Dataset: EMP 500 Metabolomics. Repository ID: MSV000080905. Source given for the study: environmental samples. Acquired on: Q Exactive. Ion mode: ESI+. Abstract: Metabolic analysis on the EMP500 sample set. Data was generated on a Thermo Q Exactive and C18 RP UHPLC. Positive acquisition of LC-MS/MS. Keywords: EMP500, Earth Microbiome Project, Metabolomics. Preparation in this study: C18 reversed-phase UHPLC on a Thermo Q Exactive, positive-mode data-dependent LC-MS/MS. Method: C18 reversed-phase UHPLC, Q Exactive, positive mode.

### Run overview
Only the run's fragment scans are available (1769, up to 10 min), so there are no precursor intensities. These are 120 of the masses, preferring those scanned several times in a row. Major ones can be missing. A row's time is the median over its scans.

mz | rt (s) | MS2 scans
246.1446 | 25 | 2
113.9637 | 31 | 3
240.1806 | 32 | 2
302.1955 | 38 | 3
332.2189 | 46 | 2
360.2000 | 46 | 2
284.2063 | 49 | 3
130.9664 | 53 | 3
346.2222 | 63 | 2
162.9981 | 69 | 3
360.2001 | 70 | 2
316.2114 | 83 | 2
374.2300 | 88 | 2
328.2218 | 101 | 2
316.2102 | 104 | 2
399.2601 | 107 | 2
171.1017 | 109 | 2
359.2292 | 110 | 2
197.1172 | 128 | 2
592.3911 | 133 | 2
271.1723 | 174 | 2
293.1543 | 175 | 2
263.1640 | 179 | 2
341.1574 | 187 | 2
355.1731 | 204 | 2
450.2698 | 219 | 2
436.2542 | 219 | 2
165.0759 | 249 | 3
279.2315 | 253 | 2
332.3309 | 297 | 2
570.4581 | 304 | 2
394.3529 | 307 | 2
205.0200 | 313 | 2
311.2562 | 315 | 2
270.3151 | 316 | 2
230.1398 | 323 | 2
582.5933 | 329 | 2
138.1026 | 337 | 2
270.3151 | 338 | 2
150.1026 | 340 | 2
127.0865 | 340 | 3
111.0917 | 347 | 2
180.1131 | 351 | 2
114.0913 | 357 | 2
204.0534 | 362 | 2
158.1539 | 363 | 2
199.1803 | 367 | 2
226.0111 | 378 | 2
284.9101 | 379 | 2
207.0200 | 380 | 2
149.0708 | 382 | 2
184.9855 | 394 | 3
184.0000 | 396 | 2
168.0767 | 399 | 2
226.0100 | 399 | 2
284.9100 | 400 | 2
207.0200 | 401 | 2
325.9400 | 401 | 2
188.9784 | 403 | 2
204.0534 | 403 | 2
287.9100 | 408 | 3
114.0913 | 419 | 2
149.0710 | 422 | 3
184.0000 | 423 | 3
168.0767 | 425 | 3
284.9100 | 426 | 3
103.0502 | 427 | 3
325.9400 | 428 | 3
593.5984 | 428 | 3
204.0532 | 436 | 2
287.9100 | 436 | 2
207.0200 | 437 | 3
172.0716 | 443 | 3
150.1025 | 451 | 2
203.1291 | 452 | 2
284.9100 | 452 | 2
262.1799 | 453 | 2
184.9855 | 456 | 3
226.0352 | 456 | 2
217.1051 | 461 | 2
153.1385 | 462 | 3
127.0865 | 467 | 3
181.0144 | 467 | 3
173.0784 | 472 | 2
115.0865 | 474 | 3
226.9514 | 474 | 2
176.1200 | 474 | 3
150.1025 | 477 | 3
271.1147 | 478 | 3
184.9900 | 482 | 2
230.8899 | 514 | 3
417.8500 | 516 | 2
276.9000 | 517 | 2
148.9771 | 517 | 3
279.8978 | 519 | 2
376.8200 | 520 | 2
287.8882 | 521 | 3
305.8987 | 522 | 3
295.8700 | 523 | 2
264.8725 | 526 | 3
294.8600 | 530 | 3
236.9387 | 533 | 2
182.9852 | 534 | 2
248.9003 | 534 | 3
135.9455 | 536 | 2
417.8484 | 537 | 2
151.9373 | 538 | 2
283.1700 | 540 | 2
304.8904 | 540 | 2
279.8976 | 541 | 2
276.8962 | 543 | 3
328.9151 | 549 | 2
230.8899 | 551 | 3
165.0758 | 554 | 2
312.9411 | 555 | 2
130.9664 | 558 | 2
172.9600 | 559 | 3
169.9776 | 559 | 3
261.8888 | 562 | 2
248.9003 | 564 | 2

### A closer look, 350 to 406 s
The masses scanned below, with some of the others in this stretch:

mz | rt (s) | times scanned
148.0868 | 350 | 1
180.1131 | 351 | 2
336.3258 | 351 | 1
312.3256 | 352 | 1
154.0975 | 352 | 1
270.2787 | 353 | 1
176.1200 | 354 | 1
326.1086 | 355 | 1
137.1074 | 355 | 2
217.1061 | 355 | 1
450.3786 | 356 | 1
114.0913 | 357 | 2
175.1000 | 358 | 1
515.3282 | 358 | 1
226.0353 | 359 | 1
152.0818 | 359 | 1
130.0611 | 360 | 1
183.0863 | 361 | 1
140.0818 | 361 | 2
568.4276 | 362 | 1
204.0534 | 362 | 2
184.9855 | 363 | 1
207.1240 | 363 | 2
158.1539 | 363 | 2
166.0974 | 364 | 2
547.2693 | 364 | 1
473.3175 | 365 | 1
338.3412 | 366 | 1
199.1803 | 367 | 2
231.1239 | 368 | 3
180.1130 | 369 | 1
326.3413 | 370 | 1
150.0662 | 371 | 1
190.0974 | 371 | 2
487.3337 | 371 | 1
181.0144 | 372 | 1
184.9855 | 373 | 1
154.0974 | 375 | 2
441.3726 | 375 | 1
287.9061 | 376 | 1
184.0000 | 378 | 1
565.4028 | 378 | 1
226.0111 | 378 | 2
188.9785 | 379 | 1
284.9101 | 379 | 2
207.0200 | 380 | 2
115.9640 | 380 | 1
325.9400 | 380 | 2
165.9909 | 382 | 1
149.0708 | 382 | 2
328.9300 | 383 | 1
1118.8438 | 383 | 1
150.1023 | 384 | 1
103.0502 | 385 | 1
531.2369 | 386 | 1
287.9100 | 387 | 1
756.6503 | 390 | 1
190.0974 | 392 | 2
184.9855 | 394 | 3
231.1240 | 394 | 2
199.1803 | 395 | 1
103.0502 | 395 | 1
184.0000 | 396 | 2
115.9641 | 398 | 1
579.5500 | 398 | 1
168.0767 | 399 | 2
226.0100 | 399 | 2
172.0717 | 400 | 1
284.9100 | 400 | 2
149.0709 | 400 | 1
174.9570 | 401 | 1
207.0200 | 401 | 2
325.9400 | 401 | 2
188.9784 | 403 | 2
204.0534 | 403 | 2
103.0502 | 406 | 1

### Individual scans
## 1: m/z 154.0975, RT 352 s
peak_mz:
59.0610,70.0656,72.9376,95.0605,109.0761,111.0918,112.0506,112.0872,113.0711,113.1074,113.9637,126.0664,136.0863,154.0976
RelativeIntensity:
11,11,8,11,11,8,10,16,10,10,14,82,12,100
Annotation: Likely formula C7H11N3O ([M+H]+, ion C7H12N3O+).
Peak assignments:
- 59.0610: C2H7N2+ (loss of C5H5NO)
- 70.0656: C4H8N+ (loss of C3H4N2O)
- 95.0605: C5H7N2+ (loss of C2H5NO)
- 109.0761: C6H9N2+ (loss of CH3NO)
- 111.0918: C6H11N2+ (loss of HNCO)
- 112.0506: C4H6N3O+ (loss of C3H6)
- 112.0872: C5H10N3+ (loss of C2H2O)
- 113.0711: C5H9N2O+ (loss of C2H3N)
- 126.0664: C5H8N3O+ (loss of C2H4)
- 136.0863: C7H10N3+ (loss of H2O)
- 154.0976: C7H12N3O+ (precursor)
Ranked candidates for C7H11N3O [M+H]+:
- N-Acetylhistamine, CC(=O)NCCc1c[nH]cn1 (0.23)
- not listed (0.77)

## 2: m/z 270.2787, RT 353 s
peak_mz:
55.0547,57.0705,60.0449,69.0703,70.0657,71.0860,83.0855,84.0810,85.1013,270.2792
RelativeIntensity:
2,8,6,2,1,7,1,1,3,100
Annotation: Likely formula C17H35NO ([M+H]+, ion C17H36NO+).
Peak assignments:
- 55.0547: C4H7+
- 57.0705: C4H9+
- 60.0449: C2H6NO+
- 69.0703: C5H9+
- 70.0657: C4H8N+
- 71.0860: C5H11+
- 83.0855: C6H11+
- 84.0810: C5H10N+
- 85.1013: C6H13+
- 270.2792: C17H36NO+ (precursor)
Ranked candidates for C17H35NO [M+H]+:
- N-hexadecylformamide, CCCCCCCCCCCCCCCCNC=O (0.06)
- Capsi-amide, CC(=O)NCCCCCCCCCCCCC(C)C (0.06)
- not listed (0.88)

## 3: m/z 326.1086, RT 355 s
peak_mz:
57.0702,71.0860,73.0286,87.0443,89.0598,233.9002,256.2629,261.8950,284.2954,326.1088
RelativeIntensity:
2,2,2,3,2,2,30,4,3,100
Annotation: Small ions: 89.0598 C4H9O2+, 87.0443 C4H7O2+, 73.0286 C3H5O2+, 71.0860 C5H11+, 57.0702 C4H9+.

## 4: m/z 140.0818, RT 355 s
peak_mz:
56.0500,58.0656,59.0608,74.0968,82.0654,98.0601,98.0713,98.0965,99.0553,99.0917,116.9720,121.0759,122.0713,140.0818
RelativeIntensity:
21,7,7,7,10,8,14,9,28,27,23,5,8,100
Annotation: Ion formula C6H10N3O+; adduct and structure open.
Peak assignments:
- 56.0500: C3H6N+ (loss of C3H4N2O)
- 58.0656: C3H8N+ (loss of C3H2N2O)
- 59.0608: C2H7N2+ (loss of C4H3NO)
- 82.0654: C5H8N+ (loss of CH2N2O)
- 98.0601: C5H8NO+ (loss of CH2N2)
- 98.0713: C4H8N3+ (loss of C2H2O)
- 99.0553: C4H7N2O+ (loss of C2H3N)
- 122.0713: C6H8N3+ (loss of H2O)
- 140.0818: C6H10N3O+ (precursor)

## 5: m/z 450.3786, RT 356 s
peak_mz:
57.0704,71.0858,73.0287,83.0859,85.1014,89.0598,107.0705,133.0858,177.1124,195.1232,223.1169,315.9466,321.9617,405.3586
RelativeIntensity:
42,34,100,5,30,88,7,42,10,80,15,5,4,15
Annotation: Likely formula C24H48O6 ([M+NH4]+, ion C24H52NO6+). Class: Carboxylic acids and derivatives.
Peak assignments:
- 57.0704: C4H9+
- 71.0858: C5H11+
- 73.0287: C3H5O2+
- 83.0859: C6H11+
- 85.1014: C6H13+
- 107.0705: C4H11O3+
- 195.1232: C8H19O5+
- 223.1169: C9H19O6+
- 405.3586: C23H49O5+ (loss of CH3NO)
Ranked candidates for C24H48O6 [M+NH4]+:
- CCCCCCCCCCCCCCCOCCOCCOCCOCCOC=O (in silico) (0.20)
- not listed (0.80)

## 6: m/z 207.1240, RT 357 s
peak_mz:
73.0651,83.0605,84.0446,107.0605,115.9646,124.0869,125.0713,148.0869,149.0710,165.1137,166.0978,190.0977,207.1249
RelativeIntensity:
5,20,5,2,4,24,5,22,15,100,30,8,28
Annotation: Likely formula C10H14N4O ([M+H]+, ion C10H15N4O+).
Peak assignments:
- 73.0651: C4H9O+
- 83.0605: C4H7N2+
- 84.0446: C4H6NO+
- 124.0869: C6H10N3+ (loss of C4H5NO)
- 125.0713: C6H9N2O+ (loss of C4H6N2)
- 148.0869: C8H10N3+ (loss of C2H5NO)
- 149.0710: C8H9N2O+ (loss of C2H6N2)
- 165.1137: C8H13N4+ (loss of C2H2O)
- 166.0978: C8H12N3O+ (loss of C2H3N)
- 190.0977: C10H12N3O+ (loss of NH3)
- 207.1249: C10H15N4O+ (precursor)

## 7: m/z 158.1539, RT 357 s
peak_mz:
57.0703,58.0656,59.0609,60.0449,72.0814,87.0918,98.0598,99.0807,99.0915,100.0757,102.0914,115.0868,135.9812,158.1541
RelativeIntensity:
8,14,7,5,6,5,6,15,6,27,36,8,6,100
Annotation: Ion formula C9H20NO+; adduct and structure open.
Peak assignments:
- 57.0703: C4H9+
- 58.0656: C3H8N+
- 60.0449: C2H6NO+ (loss of C7H14)
- 72.0814: C4H10N+ (loss of C5H10O)
- 99.0807: C6H11O+ (loss of C3H9N)
- 100.0757: C5H10NO+ (loss of C4H10)
- 102.0914: C5H12NO+ (loss of C4H8)
- 158.1541: C9H20NO+ (precursor)

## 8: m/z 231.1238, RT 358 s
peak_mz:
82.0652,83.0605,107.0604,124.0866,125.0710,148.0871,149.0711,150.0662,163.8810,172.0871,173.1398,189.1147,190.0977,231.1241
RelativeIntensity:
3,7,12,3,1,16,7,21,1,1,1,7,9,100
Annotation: Ion formula C12H15N4O+; adduct and structure open.
Peak assignments:
- 82.0652: C5H8N+
- 83.0605: C4H7N2+
- 107.0604: C6H7N2+
- 124.0866: C6H10N3+
- 125.0710: C6H9N2O+
- 148.0871: C8H10N3+ (loss of C4H5NO)
- 149.0711: C8H9N2O+ (loss of C4H6N2)
- 150.0662: C7H8N3O+ (loss of C5H7N)
- 172.0871: C10H10N3+ (loss of C2H5NO)
- 190.0977: C10H12N3O+ (loss of C2H3N)
- 231.1241: C12H15N4O+ (precursor)

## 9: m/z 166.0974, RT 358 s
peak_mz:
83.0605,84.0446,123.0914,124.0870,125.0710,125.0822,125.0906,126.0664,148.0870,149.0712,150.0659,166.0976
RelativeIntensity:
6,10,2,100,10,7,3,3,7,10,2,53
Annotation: Ion formula C8H12N3O+; adduct and structure open.
Peak assignments:
- 83.0605: C4H7N2+ (loss of C4H5NO)
- 84.0446: C4H6NO+ (loss of C4H6N2)
- 124.0870: C6H10N3+ (loss of C2H2O)
- 125.0710: C6H9N2O+ (loss of C2H3N)
- 148.0870: C8H10N3+ (loss of H2O)
- 149.0712: C8H9N2O+ (loss of NH3)
- 166.0976: C8H12N3O+ (precursor)

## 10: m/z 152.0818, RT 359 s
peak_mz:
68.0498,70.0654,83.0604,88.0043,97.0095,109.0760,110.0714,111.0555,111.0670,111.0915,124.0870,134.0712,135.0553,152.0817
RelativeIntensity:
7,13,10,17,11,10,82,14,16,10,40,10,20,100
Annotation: Ion formula C7H10N3O+; adduct and structure open.
Peak assignments:
- 68.0498: C4H6N+ (loss of C3H4N2O)
- 70.0654: C4H8N+ (loss of C3H2N2O)
- 83.0604: C4H7N2+ (loss of C3H3NO)
- 109.0760: C6H9N2+ (loss of HNCO)
- 110.0714: C5H8N3+ (loss of C2H2O)
- 111.0555: C5H7N2O+ (loss of C2H3N)
- 124.0870: C6H10N3+ (loss of CO)
- 134.0712: C7H8N3+ (loss of H2O)
- 135.0553: C7H7N2O+ (loss of NH3)
- 152.0817: C7H10N3O+ (precursor)

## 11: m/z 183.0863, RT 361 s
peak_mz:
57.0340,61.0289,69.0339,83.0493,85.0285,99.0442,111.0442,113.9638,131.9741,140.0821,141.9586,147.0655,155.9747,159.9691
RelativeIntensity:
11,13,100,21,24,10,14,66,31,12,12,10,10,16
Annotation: Likely formula C6H14O6 ([M+H]+, ion C6H15O6+).
Peak assignments:
- 57.0340: C3H5O+
- 61.0289: C2H5O2+
- 69.0339: C4H5O+
- 83.0493: C5H7O+
- 85.0285: C4H5O2+
- 99.0442: C5H7O2+
- 111.0442: C6H7O2+
- 147.0655: C6H11O4+ (loss of 2 H2O)
Ranked candidates for C6H14O6 [M+H]+:
- Mannitol, OCC(O)C(O)C(O)C(O)CO (0.47)
- not listed (0.53)

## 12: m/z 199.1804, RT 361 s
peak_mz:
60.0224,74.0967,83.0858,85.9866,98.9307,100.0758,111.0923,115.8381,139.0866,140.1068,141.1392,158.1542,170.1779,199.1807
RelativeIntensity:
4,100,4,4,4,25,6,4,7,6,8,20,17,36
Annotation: Likely formula C11H22N2O ([M+H]+, ion C11H23N2O+).
Peak assignments:
- 74.0967: C4H12N+
- 100.0758: C5H10NO+ (loss of C6H13N)
- 111.0923: C6H11N2+ (loss of C5H12O)
- 140.1068: C8H14NO+ (loss of C3H9N)
- 141.1392: C8H17N2+ (loss of C3H6O)
- 158.1542: C9H20NO+ (loss of C2H3N)
- 199.1807: C11H23N2O+ (precursor)
Ranked candidates for C11H22N2O [M+H]+:
- 3-cyclohexyl-1,1-diethylurea, CCN(CC)C(=O)NC1CCCCC1 (0.36)
- not listed (0.64)

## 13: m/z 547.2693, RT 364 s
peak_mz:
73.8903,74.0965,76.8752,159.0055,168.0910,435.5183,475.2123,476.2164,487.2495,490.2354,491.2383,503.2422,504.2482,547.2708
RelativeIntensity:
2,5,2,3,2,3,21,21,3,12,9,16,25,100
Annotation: Mass differences fit C2H4O2 to 487.2495. Small ions: 74.0965 C4H12N+.

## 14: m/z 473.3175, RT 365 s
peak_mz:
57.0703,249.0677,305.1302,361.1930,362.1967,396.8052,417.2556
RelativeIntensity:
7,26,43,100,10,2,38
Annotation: Likely formula C29H45O3P ([M+H]+, ion C29H46O3P+).
Peak assignments:
- 57.0703: C4H9+
- 249.0677: C13H14O3P+
- 305.1302: C17H22O3P+
- 361.1930: C21H30O3P+
- 417.2556: C25H38O3P+ (loss of C4H8)
Ranked candidates for C29H45O3P [M+H]+:
- CC(C)(C)c1ccc(OP(C)(=O)Oc2ccc(C(C)(C)C)cc2C(C)(C)C)c(C(C)(C)C)c1 (0.25)
- bis(2,4-ditert-butylphenyl) methyl phosphite, COP(Oc1ccc(C(C)(C)C)cc1C(C)(C)C)Oc1ccc(C(C)(C)C)cc1C(C)(C)C (0.14)
- Cc1cc(C(C)(C)C)c(OP(O)Oc2ccc(C(C)(C)C)cc2C(C)(C)C)c(C(C)(C)C)c1 (0.11)
- not listed (0.50)

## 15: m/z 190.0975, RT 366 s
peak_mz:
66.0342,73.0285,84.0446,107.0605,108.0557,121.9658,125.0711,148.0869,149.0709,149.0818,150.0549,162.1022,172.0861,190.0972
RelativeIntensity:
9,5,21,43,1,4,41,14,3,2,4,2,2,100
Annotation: Ion formula C10H12N3O+; adduct and structure open.
Peak assignments:
- 66.0342: C4H4N+
- 84.0446: C4H6NO+
- 107.0605: C6H7N2+ (loss of C4H5NO)
- 125.0711: C6H9N2O+ (loss of C4H3N)
- 148.0869: C8H10N3+ (loss of C2H2O)
- 149.0709: C8H9N2O+ (loss of C2H3N)
- 162.1022: C9H12N3+ (loss of CO)
- 172.0861: C10H10N3+ (loss of H2O)
- 190.0972: C10H12N3O+ (precursor)

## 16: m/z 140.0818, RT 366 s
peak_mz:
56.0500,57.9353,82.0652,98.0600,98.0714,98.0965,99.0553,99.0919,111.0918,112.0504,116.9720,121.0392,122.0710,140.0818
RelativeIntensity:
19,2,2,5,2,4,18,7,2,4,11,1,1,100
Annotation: Ion formula C6H10N3O+; adduct and structure open.
Peak assignments:
- 56.0500: C3H6N+ (loss of C3H4N2O)
- 82.0652: C5H8N+ (loss of CH2N2O)
- 98.0600: C5H8NO+ (loss of CH2N2)
- 98.0714: C4H8N3+ (loss of C2H2O)
- 99.0553: C4H7N2O+ (loss of C2H3N)
- 112.0504: C4H6N3O+ (loss of C2H4)
- 122.0710: C6H8N3+ (loss of H2O)
- 140.0818: C6H10N3O+ (precursor)

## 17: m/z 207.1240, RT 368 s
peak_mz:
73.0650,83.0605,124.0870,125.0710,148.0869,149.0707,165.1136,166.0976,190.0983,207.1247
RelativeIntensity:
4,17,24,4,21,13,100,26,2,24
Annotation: Likely formula C10H14N4O ([M+H]+, ion C10H15N4O+).
Peak assignments:
- 83.0605: C4H7N2+
- 124.0870: C6H10N3+ (loss of C4H5NO)
- 125.0710: C6H9N2O+ (loss of C4H6N2)
- 148.0869: C8H10N3+ (loss of C2H5NO)
- 149.0707: C8H9N2O+ (loss of C2H6N2)
- 165.1136: C8H13N4+ (loss of C2H2O)
- 166.0976: C8H12N3O+ (loss of C2H3N)
- 207.1247: C10H15N4O+ (precursor)

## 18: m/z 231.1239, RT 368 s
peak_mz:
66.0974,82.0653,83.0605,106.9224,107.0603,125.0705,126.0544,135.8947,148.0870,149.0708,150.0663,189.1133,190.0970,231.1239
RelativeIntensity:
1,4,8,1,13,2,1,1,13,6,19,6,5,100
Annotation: Likely formula C12H14N4O ([M+H]+, ion C12H15N4O+).
Peak assignments:
- 82.0653: C5H8N+
- 83.0605: C4H7N2+
- 107.0603: C6H7N2+
- 125.0705: C6H9N2O+
- 148.0870: C8H10N3+ (loss of C4H5NO)
- 149.0708: C8H9N2O+ (loss of C4H6N2)
- 150.0663: C7H8N3O+ (loss of C5H7N)
- 189.1133: C10H13N4+ (loss of C2H2O)
- 190.0970: C10H12N3O+ (loss of C2H3N)
- 231.1239: C12H15N4O+ (precursor)

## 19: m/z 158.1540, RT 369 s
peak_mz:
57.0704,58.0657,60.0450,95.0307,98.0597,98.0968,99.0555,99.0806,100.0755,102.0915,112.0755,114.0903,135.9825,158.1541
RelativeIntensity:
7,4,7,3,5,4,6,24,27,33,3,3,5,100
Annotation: Likely formula C9H19NO ([M+H]+, ion C9H20NO+).
Peak assignments:
- 57.0704: C4H9+
- 58.0657: C3H8N+
- 60.0450: C2H6NO+ (loss of C7H14)
- 98.0968: C6H12N+ (loss of C3H8O)
- 99.0806: C6H11O+ (loss of C3H9N)
- 100.0755: C5H10NO+ (loss of C4H10)
- 102.0915: C5H12NO+ (loss of C4H8)
- 158.1541: C9H20NO+ (precursor)
Ranked candidates for C9H19NO [M+H]+:
- N,N-dibutylformamide, CCCCN(C=O)CCCC (0.08)
- N-heptylacetamide, CCCCCCCNC(C)=O (0.05)
- 3-methyl-N-propylpentanamide, CCCNC(=O)CC(C)CC (0.05)
- not listed (0.82)

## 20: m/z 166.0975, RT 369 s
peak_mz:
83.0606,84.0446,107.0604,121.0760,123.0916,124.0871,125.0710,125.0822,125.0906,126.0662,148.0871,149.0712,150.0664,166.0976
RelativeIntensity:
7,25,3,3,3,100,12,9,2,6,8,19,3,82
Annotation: Ion formula C8H12N3O+; adduct and structure open.
Peak assignments:
- 83.0606: C4H7N2+ (loss of C4H5NO)
- 84.0446: C4H6NO+ (loss of C4H6N2)
- 124.0871: C6H10N3+ (loss of C2H2O)
- 125.0710: C6H9N2O+ (loss of C2H3N)
- 126.0662: C5H8N3O+ (loss of C3H4)
- 148.0871: C8H10N3+ (loss of H2O)
- 149.0712: C8H9N2O+ (loss of NH3)
- 166.0976: C8H12N3O+ (precursor)

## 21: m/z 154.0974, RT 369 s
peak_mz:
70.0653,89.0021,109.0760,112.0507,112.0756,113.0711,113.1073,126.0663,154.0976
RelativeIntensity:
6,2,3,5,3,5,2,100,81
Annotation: Ion formula C7H12N3O+; adduct and structure open.
Peak assignments:
- 70.0653: C4H8N+ (loss of C3H4N2O)
- 112.0507: C4H6N3O+ (loss of C3H6)
- 113.0711: C5H9N2O+ (loss of C2H3N)
- 126.0663: C5H8N3O+ (loss of C2H4)
- 154.0976: C7H12N3O+ (precursor)

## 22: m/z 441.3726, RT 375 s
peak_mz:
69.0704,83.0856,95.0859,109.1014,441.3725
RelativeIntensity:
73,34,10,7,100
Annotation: Ion formula C30H49O2+; adduct and structure open.
Peak assignments:
- 69.0704: C5H9+
- 83.0856: C6H11+
- 95.0859: C7H11+
- 109.1014: C8H13+
- 441.3725: C30H49O2+ (precursor)
Ranked candidates for C30H48O2 [M+H]+:
- kansenone, CC(C)=CCCC(C)C1CCC2(C)C3=C(CCC12C)C1(C)CCC(O)C(C)(C)C1CC3=O (0.14)
- C=CCC(C)(C)CCCC(C)C1CCC2C3C(=O)C=C4CC(O)CCC4(C)C3CCC12C (0.07)
- CC(C)CCCC(C)C1CCC2(C)C3=C(C(=O)CC12C)C1(C)CCC(=O)C(C)(C)C1CC3 (0.03)
- not listed (0.76)

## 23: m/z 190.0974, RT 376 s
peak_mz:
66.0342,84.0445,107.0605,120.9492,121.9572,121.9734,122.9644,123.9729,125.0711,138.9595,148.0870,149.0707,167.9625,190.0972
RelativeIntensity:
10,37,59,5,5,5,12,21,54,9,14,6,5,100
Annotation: Likely formula C10H11N3O ([M+H]+, ion C10H12N3O+).
Peak assignments:
- 66.0342: C4H4N+
- 84.0445: C4H6NO+
- 107.0605: C6H7N2+ (loss of C4H5NO)
- 125.0711: C6H9N2O+ (loss of C4H3N)
- 148.0870: C8H10N3+ (loss of C2H2O)
- 149.0707: C8H9N2O+ (loss of C2H3N)
- 190.0972: C10H12N3O+ (precursor)
Ranked candidates for C10H11N3O [M+H]+:
- Cc1cc(C)n2c(=O)cc(C)nc2n1 (in silico) (0.20)
- not listed (0.80)

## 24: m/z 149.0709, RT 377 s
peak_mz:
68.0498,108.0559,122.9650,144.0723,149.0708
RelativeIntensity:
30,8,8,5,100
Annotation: Ion formula C8H9N2O+; adduct and structure open.
Peak assignments:
- 68.0498: C4H6N+ (loss of C4H3NO)
- 149.0708: C8H9N2O+ (precursor)

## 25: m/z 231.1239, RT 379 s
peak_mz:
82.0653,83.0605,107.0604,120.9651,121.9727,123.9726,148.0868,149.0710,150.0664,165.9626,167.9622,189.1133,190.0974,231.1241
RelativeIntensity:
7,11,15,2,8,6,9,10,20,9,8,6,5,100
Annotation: Likely formula C12H14N4O ([M+H]+, ion C12H15N4O+).
Peak assignments:
- 82.0653: C5H8N+
- 83.0605: C4H7N2+
- 107.0604: C6H7N2+
- 148.0868: C8H10N3+ (loss of C4H5NO)
- 149.0710: C8H9N2O+ (loss of C4H6N2)
- 150.0664: C7H8N3O+ (loss of C5H7N)
- 189.1133: C10H13N4+ (loss of C2H2O)
- 190.0974: C10H12N3O+ (loss of C2H3N)
- 231.1241: C12H15N4O+ (precursor)
Ranked candidates for C12H14N4O [M+H]+:
- Cc1cc(-n2c(C)nc(C)cc2=O)nc(C)n1 (in silico) (0.06)
- Cc1cc(N2N=C(C3CC3)CC2=O)nc(C)n1 (0.04)
- not listed (0.90)

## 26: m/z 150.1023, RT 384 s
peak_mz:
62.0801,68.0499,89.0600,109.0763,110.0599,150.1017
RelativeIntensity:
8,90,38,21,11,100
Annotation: Ion formula C8H12N3+; adduct and structure open.
Peak assignments:
- 68.0499: C4H6N+ (loss of C4H6N2)
- 109.0763: C6H9N2+ (loss of C2H3N)
- 150.1017: C8H12N3+ (precursor)

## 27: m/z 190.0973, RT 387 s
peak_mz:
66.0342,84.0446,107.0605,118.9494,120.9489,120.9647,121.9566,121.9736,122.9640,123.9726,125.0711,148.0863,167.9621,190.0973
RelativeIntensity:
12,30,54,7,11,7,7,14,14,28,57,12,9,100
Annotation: Likely formula C10H11N3O ([M+H]+, ion C10H12N3O+).
Peak assignments:
- 66.0342: C4H4N+
- 84.0446: C4H6NO+
- 107.0605: C6H7N2+ (loss of C4H5NO)
- 125.0711: C6H9N2O+ (loss of C4H3N)
- 148.0863: C8H10N3+ (loss of C2H2O)
- 190.0973: C10H12N3O+ (precursor)
Ranked candidates for C10H11N3O [M+H]+:
- Cc1cc(C)n2c(=O)cc(C)nc2n1 (in silico) (0.20)
- not listed (0.80)

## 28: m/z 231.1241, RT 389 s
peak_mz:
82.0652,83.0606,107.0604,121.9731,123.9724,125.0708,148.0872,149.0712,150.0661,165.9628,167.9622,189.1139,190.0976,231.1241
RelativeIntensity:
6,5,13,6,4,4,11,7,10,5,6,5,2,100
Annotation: Likely formula C12H14N4O ([M+H]+, ion C12H15N4O+).
Peak assignments:
- 82.0652: C5H8N+
- 83.0606: C4H7N2+
- 107.0604: C6H7N2+
- 125.0708: C6H9N2O+
- 148.0872: C8H10N3+ (loss of C4H5NO)
- 149.0712: C8H9N2O+ (loss of C4H6N2)
- 150.0661: C7H8N3O+ (loss of C5H7N)
- 189.1139: C10H13N4+ (loss of C2H2O)
- 190.0976: C10H12N3O+ (loss of C2H3N)
- 231.1241: C12H15N4O+ (precursor)
Ranked candidates for C12H14N4O [M+H]+:
- Cc1cc(-n2c(C)nc(C)cc2=O)nc(C)n1 (in silico) (0.06)
- Cc1cc(N2N=C(C3CC3)CC2=O)nc(C)n1 (0.04)
- not listed (0.90)

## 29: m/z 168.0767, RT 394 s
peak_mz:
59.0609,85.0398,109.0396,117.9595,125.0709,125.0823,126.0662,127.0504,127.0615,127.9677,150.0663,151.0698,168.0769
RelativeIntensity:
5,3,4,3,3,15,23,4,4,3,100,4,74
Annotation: Likely formula C7H9N3O2 ([M+H]+, ion C7H10N3O2+).
Peak assignments:
- 59.0609: C2H7N2+
- 126.0662: C5H8N3O+ (loss of C2H2O)
- 150.0663: C7H8N3O+ (loss of H2O)
- 168.0769: C7H10N3O2+ (precursor)
Ranked candidates for C7H9N3O2 [M+H]+:
- N-(6-methoxypyrimidin-4-yl)acetamide, COc1cc(NC(C)=O)ncn1 (0.06)
- CC(=O)c1c(N)nc(C)[nH]c1=O (in silico) (0.04)
- N-(2-methyl-6-oxo-1H-pyrimidin-4-yl)acetamide, CC(=O)Nc1cc(=O)[nH]c(C)n1 (in silico) (0.03)
- not listed (0.87)

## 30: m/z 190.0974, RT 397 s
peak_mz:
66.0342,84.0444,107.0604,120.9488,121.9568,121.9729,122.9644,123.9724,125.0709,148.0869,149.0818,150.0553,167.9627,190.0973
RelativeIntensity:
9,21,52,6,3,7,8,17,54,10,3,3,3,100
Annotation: Likely formula C10H11N3O ([M+H]+, ion C10H12N3O+).
Peak assignments:
- 66.0342: C4H4N+
- 84.0444: C4H6NO+
- 107.0604: C6H7N2+ (loss of C4H5NO)
- 125.0709: C6H9N2O+ (loss of C4H3N)
- 148.0869: C8H10N3+ (loss of C2H2O)
- 190.0973: C10H12N3O+ (precursor)
Ranked candidates for C10H11N3O [M+H]+:
- Cc1cc(C)n2c(=O)cc(C)nc2n1 (in silico) (0.20)
- not listed (0.80)

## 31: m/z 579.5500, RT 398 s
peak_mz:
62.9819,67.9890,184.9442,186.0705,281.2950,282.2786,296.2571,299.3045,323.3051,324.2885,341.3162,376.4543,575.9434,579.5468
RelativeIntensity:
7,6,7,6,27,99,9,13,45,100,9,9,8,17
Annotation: Likely formula C36H70N2O3 ([M+H]+, ion C36H71N2O3+).
Peak assignments:
- 281.2950: C18H37N2+
- 282.2786: C18H36NO+
- 299.3045: C18H39N2O+
- 323.3051: C20H39N2O+
- 324.2885: C20H38NO2+
- 341.3162: C20H41N2O2+
- 579.5468: C36H71N2O3+ (precursor)
Ranked candidates for C36H70N2O3 [M+H]+:
- CCCCCCCCCCCCCCCC(=O)NCCN(C(C)=O)C(=O)CCCCCCCCCCCCCCC (in silico) (0.22)
- not listed (0.78)

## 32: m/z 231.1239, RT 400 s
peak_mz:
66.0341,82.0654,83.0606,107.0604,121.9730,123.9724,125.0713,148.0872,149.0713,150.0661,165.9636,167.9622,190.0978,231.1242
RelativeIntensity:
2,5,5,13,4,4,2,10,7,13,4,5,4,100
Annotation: Ion formula C12H15N4O+; adduct and structure open.
Peak assignments:
- 66.0341: C4H4N+
- 82.0654: C5H8N+
- 83.0606: C4H7N2+
- 107.0604: C6H7N2+
- 125.0713: C6H9N2O+
- 148.0872: C8H10N3+ (loss of C4H5NO)
- 149.0713: C8H9N2O+ (loss of C4H6N2)
- 150.0661: C7H8N3O+ (loss of C5H7N)
- 190.0978: C10H12N3O+ (loss of C2H3N)
- 231.1242: C12H15N4O+ (precursor)

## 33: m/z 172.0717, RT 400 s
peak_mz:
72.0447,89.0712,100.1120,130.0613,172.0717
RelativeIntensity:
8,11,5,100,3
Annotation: Likely formula C6H9N3O3 ([M+H]+, ion C6H10N3O3+).
Peak assignments:
- 72.0447: C3H6NO+
- 89.0712: C3H9N2O+ (loss of C3HNO2)
- 130.0613: C4H8N3O2+ (loss of C2H2O)
- 172.0717: C6H10N3O3+ (precursor)
Ranked candidates for C6H9N3O3 [M+H]+:
- 1-[2-(nitromethylidene)imidazolidin-1-yl]ethanone, CC(=O)N1CCNC1=C[N+](=O)[O-] (0.11)
- not listed (0.89)

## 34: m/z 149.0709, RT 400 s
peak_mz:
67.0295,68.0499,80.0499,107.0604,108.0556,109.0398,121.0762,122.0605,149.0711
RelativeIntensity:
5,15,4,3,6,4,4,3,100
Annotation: Ion formula C8H9N2O+; adduct and structure open.
Peak assignments:
- 67.0295: C3H3N2+ (loss of C5H6O)
- 68.0499: C4H6N+ (loss of C4H3NO)
- 80.0499: C5H6N+ (loss of C3H3NO)
- 107.0604: C6H7N2+ (loss of C2H2O)
- 109.0398: C5H5N2O+ (loss of C3H4)
- 121.0762: C7H9N2+ (loss of CO)
- 122.0605: C7H8NO+ (loss of HCN)
- 149.0711: C8H9N2O+ (precursor)

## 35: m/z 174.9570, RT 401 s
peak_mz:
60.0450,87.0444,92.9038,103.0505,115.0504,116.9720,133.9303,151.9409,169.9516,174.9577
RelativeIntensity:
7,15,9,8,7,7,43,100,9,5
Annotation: Likely inorganic or metal-containing ion.

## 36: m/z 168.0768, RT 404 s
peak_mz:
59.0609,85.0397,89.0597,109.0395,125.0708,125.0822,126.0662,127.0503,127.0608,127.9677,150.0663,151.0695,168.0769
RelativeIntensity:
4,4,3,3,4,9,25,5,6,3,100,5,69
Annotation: Likely formula C7H9N3O2 ([M+H]+, ion C7H10N3O2+).
Peak assignments:
- 126.0662: C5H8N3O+ (loss of C2H2O)
- 127.0503: C5H7N2O2+ (loss of C2H3N)
- 150.0663: C7H8N3O+ (loss of H2O)
- 168.0769: C7H10N3O2+ (precursor)
Ranked candidates for C7H9N3O2 [M+H]+:
- N-(6-methoxypyrimidin-4-yl)acetamide, COc1cc(NC(C)=O)ncn1 (0.06)
- CC(=O)c1c(N)nc(C)[nH]c1=O (in silico) (0.04)
- N-(2-methyl-6-oxo-1H-pyrimidin-4-yl)acetamide, CC(=O)Nc1cc(=O)[nH]c(C)n1 (in silico) (0.03)
- not listed (0.87)

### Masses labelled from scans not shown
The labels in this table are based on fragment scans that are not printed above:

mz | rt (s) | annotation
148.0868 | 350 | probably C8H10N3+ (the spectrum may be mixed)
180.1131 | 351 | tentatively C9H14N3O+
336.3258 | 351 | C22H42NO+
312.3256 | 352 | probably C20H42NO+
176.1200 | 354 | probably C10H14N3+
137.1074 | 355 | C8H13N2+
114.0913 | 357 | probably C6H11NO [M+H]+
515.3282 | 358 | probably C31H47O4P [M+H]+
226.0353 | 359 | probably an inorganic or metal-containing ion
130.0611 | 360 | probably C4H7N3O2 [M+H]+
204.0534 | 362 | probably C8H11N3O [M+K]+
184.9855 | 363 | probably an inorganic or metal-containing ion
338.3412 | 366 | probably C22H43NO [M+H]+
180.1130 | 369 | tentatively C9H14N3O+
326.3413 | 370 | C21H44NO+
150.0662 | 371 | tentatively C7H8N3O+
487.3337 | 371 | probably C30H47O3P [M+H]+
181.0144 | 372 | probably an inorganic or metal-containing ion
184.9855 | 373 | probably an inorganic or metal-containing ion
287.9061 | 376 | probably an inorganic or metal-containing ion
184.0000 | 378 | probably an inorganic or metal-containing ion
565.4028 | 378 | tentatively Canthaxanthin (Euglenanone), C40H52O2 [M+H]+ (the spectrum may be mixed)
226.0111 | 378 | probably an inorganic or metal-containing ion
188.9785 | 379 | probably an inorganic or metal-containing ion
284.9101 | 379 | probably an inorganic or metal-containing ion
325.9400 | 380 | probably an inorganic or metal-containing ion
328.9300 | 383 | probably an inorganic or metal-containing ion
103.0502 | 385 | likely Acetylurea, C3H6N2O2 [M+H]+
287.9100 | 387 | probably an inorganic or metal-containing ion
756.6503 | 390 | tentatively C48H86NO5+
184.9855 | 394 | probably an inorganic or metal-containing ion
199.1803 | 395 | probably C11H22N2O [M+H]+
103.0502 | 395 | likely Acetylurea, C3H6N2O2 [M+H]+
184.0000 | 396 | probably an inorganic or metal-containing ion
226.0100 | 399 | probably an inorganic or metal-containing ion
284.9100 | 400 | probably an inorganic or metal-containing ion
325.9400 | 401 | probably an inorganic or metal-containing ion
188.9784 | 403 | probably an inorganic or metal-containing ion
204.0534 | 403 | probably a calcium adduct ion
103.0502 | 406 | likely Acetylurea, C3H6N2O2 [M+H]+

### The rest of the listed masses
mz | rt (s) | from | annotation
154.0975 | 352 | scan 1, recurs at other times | probably C7H11N3O [M+H]+ (perhaps background, or a peak's tail)
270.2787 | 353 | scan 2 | probably C17H35NO [M+H]+
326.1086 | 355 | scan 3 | no label
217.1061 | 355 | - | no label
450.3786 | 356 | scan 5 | probably C24H48O6 [M+NH4]+
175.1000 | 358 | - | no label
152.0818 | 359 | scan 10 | C7H10N3O+
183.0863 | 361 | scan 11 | probably C6H14O6 [M+H]+
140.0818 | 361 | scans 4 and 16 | C6H10N3O+
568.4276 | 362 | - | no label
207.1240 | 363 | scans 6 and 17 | probably C10H14N4O [M+H]+
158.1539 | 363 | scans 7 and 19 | probably C9H19NO [M+H]+
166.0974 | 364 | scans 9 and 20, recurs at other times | C8H12N3O+ (perhaps background, or a peak's tail)
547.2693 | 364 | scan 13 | no label
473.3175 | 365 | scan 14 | probably C29H45O3P [M+H]+
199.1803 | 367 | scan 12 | probably C11H22N2O [M+H]+
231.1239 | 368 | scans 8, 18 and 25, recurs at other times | probably C12H14N4O [M+H]+ (perhaps background, or a peak's tail)
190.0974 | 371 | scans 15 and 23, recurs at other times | probably C10H11N3O [M+H]+ (perhaps background, or a peak's tail)
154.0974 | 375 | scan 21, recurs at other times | C7H12N3O+ (perhaps background, or a peak's tail)
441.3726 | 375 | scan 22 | C30H49O2+
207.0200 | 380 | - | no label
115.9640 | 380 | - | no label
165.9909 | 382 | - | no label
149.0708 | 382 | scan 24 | C8H9N2O+
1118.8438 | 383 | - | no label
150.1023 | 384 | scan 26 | C8H12N3+
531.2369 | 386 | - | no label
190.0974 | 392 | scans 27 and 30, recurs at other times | probably C10H11N3O [M+H]+ (perhaps background, or a peak's tail)
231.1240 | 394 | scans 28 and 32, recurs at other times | probably C12H14N4O [M+H]+ (perhaps background, or a peak's tail)
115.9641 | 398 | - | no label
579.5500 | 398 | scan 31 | probably C36H70N2O3 [M+H]+
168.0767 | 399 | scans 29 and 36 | probably C7H9N3O2 [M+H]+
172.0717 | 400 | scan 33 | probably C6H9N3O3 [M+H]+
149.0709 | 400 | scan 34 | C8H9N2O+
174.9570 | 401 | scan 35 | probably an inorganic or metal-containing ion
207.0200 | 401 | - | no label